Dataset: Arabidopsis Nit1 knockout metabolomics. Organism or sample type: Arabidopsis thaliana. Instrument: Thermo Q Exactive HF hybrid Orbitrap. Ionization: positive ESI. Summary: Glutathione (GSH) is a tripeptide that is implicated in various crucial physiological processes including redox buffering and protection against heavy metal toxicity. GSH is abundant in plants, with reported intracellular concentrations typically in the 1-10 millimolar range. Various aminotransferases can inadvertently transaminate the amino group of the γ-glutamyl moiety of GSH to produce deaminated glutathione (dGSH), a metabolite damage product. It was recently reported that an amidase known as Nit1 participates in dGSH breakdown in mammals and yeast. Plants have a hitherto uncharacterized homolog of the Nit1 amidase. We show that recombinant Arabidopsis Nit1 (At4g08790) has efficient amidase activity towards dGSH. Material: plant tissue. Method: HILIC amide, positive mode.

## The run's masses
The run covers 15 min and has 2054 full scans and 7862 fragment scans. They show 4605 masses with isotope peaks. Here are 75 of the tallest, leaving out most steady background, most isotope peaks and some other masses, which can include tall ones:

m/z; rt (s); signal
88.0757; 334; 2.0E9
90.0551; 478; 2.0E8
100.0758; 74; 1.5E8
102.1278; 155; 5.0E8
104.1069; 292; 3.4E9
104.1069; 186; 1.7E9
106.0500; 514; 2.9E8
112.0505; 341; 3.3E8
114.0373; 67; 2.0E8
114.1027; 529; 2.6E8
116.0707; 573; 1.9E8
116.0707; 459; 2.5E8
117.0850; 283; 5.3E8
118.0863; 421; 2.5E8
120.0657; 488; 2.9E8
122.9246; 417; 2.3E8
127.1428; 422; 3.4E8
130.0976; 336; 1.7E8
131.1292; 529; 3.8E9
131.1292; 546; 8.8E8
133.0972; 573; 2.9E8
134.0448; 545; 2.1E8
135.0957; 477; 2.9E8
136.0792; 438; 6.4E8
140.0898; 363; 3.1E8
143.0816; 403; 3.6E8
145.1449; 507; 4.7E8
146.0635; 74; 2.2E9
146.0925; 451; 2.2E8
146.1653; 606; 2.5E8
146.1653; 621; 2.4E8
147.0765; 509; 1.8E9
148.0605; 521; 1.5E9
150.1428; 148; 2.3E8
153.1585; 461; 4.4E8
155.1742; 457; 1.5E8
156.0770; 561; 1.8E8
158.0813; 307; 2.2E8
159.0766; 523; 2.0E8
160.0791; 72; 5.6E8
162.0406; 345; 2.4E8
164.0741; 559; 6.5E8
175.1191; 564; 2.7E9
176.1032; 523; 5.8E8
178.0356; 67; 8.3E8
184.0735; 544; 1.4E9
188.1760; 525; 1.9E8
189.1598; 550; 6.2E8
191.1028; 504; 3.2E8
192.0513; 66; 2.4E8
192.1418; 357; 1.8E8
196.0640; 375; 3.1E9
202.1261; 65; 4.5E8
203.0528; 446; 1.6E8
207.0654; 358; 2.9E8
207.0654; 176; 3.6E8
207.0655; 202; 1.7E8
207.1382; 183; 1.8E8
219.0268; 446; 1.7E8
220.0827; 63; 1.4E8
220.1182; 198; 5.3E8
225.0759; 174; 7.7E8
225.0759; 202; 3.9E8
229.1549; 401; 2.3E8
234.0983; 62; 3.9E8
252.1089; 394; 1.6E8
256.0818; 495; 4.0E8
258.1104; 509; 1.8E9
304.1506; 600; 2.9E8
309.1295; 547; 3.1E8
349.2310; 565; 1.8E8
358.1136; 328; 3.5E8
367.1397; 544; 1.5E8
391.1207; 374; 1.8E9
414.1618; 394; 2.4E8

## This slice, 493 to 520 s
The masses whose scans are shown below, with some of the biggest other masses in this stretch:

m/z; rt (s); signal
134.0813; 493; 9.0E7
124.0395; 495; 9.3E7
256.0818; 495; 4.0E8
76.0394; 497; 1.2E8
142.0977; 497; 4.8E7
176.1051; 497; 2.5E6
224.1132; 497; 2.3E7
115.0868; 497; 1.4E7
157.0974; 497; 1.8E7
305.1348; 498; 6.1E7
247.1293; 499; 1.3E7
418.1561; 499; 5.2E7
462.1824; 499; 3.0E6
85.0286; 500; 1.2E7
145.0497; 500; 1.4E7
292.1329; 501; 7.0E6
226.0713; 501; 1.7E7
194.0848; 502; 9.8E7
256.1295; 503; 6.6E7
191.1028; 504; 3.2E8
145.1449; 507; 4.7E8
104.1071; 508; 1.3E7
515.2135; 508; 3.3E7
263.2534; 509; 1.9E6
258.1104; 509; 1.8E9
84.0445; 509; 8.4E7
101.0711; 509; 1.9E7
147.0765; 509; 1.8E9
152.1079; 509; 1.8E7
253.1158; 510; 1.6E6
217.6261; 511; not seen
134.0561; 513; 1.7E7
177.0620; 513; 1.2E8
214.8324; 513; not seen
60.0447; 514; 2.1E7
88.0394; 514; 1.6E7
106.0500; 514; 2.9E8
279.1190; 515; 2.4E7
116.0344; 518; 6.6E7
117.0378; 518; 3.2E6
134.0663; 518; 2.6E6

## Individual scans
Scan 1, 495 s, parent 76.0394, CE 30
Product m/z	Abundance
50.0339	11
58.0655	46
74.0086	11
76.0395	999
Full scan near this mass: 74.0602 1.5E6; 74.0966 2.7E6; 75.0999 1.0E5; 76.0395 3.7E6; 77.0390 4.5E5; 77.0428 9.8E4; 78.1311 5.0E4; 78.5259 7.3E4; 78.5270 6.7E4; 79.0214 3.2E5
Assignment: Ion formula probably C2H6NO2+.

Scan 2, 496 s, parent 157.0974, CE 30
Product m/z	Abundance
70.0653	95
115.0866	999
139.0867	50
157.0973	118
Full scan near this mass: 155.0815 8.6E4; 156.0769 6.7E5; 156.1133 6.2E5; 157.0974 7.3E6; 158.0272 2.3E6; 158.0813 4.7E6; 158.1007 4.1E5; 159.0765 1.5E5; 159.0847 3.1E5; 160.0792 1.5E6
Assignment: Likely formula C7H12N2O2 ([M+H]+, ion C7H13N2O2+).
Fragment ions: 70.0653 = C4H8N+ loss of C3H5NO2 | 115.0866 = C5H11N2O+ loss of C2H2O | 139.0867 = C7H11N2O+ loss of H2O | 157.0973 = precursor
Candidates for C7H12N2O2 [M+H]+, with the chance of each: CC(=O)NC1CCCNC1=O: 0.33 | other: 0.67

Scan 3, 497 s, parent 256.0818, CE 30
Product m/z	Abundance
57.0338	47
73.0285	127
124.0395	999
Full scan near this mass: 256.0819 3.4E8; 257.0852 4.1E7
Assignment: Likely ribosylnicotinic acid, O=C([O-])c1ccc[n+](C2OC(CO)C(O)C2O)c1 (C11H14NO6, [M]+). Class: Organooxygen compounds.
Fragment ions: 57.0338 = C3H5O+ loss of C8H9NO5 | 73.0285 = C3H5O2+ loss of C8H9NO4 | 124.0395 = C6H6NO2+ from *[n+]1cccc(C(=O)[O-])c1
Candidates for C11H13NO6 [M]+, with the chance of each: ribosylnicotinic acid, O=C([O-])c1ccc[n+](C2OC(CO)C(O)C2O)c1: 0.82 | other: 0.18

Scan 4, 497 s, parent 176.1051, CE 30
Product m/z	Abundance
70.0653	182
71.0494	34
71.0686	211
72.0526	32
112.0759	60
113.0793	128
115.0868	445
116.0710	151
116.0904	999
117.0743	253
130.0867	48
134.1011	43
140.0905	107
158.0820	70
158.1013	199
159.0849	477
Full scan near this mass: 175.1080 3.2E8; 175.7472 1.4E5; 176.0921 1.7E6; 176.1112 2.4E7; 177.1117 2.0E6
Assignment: By mass alone: 116.0710 C5H10NO2+, 115.0868 C5H11N2O+, 112.0759 C6H10NO+, 70.0653 C4H8N+. The spectrum may be mixed.

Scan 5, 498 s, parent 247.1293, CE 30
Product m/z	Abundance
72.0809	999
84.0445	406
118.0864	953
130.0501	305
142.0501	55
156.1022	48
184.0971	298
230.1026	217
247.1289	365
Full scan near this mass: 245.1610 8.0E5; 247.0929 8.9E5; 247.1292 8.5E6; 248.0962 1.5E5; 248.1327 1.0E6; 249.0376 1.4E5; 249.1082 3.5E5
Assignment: Likely gamma-glutamylvaline, CC(C)C(NC(=O)CCC(N)C(=O)O)C(=O)O (C10H18N2O5, [M+H]+). Class: Carboxylic acids and derivatives.
Fragment ions: 72.0809 = C4H10N+ valine immonium | 84.0445 = C4H6NO+ loss of C6H13NO4 | 118.0864 = C5H12NO2+ from *NC(C(=O)O)C(C)C | 130.0501 = C5H8NO3+ from *C(=O)CCC(N)C(=O)O | 142.0501 = C6H8NO3+ loss of C4H11NO2 | 156.1022 = C8H14NO2+ loss of C2H5NO3 | 184.0971 = C9H14NO3+ loss of CH5NO2 | 230.1026 = C10H16NO5+ loss of NH3 | 247.1289 = precursor
Candidates for C10H18N2O5 [M+H]+, with the chance of each: gamma-glutamylvaline, CC(C)C(NC(=O)CCC(N)C(=O)O)C(=O)O: 0.71 | 2-amino-5-[[(1S)-1-carboxybutyl]amino]-5-oxopentanoic acid, CCCC(NC(=O)CCC(N)C(=O)O)C(=O)O: 0.04 | other: 0.25

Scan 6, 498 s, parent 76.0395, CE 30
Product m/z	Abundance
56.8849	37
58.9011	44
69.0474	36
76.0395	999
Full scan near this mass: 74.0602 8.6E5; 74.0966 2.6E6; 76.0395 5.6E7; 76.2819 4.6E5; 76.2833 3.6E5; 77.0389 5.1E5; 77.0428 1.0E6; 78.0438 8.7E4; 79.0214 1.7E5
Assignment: Ion formula probably C2H6NO2+. A better scan would help confirm this.

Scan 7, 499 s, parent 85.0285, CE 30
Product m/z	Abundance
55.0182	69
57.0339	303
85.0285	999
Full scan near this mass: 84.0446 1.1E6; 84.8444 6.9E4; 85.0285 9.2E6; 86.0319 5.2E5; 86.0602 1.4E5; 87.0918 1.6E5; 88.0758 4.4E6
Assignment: Likely formula C4H4O2 ([M+H]+, ion C4H5O2+).
Fragment ions: 55.0182 = C3H3O+ loss of CH2O | 57.0339 = C3H5O+ loss of CO | 85.0285 = precursor
Candidates for C4H6O3 [M+H-H2O]+, with the chance of each: T-HCA, O=C(O)C=CCO: 0.11 | other: 0.89

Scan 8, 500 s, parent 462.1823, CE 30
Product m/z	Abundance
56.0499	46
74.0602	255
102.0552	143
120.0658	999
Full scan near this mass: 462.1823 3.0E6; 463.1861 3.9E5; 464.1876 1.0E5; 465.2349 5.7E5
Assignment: Ranked ion formulas (unconfirmed): C16H32NO14+ 0.89. By mass alone: 120.0658 C4H10NO3+, 102.0552 C4H8NO2+, 74.0602 C3H8NO+.

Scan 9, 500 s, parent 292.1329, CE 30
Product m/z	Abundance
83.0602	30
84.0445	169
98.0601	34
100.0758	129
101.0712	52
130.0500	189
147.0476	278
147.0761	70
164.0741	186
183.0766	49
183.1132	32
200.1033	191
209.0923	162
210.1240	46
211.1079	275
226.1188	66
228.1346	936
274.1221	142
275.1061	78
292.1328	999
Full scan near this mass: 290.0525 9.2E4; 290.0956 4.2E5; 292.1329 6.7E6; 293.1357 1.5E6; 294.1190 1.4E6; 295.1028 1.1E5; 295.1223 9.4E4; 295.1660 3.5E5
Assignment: Likely formula C11H21N3O4S ([M+H]+, ion C11H22N3O4S+). Class: Carboxylic acids and derivatives.
Fragment ions: 84.0445 = C4H6NO+ | 100.0758 = C5H10NO+ loss of C6H12N2O3S | 101.0712 = C4H9N2O+ loss of C7H13NO3S | 130.0500 = C5H8NO3+ loss of C6H14N2OS | 147.0476 = C6H11O2S+ loss of C5H11N3O2 | 147.0761 = C5H11N2O3+ loss of C6H11NOS | 164.0741 = C6H14NO2S+ loss of C5H8N2O2 | 183.0766 = C8H11N2O3+ | 200.1033 = C8H14N3O3+ loss of C3H8OS | 209.0923 = C10H13N2O3+ | 210.1240 = C10H16N3O2+ | 211.1079 = C10H15N2O3+ | 226.1188 = C10H16N3O3+ | 228.1346 = C10H18N3O3+ loss of CH4OS | 274.1221 = C11H20N3O3S+ loss of H2O | 275.1061 = C11H19N2O4S+ loss of NH3 | 292.1328 = precursor

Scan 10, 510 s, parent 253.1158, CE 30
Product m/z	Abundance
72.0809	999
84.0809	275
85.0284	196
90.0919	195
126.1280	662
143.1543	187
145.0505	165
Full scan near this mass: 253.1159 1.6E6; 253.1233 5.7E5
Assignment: By mass alone: 126.1280 C8H16N+, 85.0284 C4H5O2+, 84.0809 C5H10N+, 72.0809 C4H10N+.

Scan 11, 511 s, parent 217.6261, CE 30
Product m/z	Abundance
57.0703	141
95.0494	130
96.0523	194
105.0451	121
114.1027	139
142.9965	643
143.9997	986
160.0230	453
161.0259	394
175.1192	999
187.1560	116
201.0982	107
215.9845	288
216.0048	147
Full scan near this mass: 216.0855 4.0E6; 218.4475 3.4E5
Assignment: Unknown.

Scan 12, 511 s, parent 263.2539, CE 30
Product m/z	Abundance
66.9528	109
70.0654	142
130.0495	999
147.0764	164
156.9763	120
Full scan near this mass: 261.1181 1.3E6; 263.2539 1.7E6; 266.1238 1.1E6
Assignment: No annotation.

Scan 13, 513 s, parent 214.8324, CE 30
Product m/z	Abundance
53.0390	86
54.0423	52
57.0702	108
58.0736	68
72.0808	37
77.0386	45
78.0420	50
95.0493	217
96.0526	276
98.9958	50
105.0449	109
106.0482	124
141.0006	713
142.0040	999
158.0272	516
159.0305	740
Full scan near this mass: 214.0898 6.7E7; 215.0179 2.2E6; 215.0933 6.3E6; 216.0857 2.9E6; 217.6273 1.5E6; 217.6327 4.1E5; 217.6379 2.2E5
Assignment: No annotation.

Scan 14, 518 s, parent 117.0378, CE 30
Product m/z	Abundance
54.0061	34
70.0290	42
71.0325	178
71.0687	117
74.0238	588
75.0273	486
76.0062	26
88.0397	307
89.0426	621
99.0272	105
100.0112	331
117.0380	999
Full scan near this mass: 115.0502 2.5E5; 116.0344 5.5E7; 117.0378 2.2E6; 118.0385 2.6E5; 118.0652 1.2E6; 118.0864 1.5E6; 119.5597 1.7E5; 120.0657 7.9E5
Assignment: The ion is C4H6NO3+. What was isolated is the M+1 isotope of that ion.

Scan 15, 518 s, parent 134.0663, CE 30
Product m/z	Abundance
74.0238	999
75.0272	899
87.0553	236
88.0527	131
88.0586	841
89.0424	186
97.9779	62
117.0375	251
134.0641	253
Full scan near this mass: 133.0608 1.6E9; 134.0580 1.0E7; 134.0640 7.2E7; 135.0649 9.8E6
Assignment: Unknown.

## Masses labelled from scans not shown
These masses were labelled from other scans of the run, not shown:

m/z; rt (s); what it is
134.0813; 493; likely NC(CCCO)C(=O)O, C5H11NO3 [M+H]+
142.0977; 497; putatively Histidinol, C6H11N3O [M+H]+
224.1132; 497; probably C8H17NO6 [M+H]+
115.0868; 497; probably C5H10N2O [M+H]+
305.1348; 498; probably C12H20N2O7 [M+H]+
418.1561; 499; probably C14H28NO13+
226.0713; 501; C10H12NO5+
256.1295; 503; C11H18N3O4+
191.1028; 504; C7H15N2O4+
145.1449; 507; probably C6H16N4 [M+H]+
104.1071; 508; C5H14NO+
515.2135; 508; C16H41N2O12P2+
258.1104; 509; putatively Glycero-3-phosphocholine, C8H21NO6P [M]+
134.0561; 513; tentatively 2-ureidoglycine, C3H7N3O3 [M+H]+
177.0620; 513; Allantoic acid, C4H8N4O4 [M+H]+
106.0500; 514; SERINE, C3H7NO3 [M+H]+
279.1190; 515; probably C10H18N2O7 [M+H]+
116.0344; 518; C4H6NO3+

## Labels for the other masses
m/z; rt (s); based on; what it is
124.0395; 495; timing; probably an in-source fragment of the molecule that gives 256.0818 (likely ribosylnicotinic acid)
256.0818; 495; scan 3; likely ribosylnicotinic acid, C11H14NO6 [M]+
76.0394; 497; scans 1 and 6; tentatively C2H6NO2+
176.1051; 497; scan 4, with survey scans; probably an isotope peak of 175.1080
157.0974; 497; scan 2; probably C7H12N2O2 [M+H]+
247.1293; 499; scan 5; likely gamma-glutamylvaline, C10H18N2O5 [M+H]+
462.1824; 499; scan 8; no label
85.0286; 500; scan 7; probably C4H4O2 [M+H]+
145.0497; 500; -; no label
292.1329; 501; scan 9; probably C11H21N3O4S [M+H]+
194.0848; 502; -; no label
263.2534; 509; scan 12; no label
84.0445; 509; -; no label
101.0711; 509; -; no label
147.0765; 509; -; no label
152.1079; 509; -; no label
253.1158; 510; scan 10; no label
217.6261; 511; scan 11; no label
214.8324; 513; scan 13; no label
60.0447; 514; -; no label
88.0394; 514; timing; probably [M+H-H2O]+ of the molecule that gives 106.0500 (SERINE)
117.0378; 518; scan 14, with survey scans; probably an isotope peak of 116.0344
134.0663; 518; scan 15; no label

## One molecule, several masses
- At 495 s, 2 masses probably come from one molecule, likely ribosylnicotinic acid (C11H14NO6): 256.0818 [M]+ and 124.0395 fragment.
- At 514 s, 2 masses probably come from one molecule, SERINE (C3H7NO3): 106.0500 [M+H]+ and 88.0394 [M+H-H2O]+.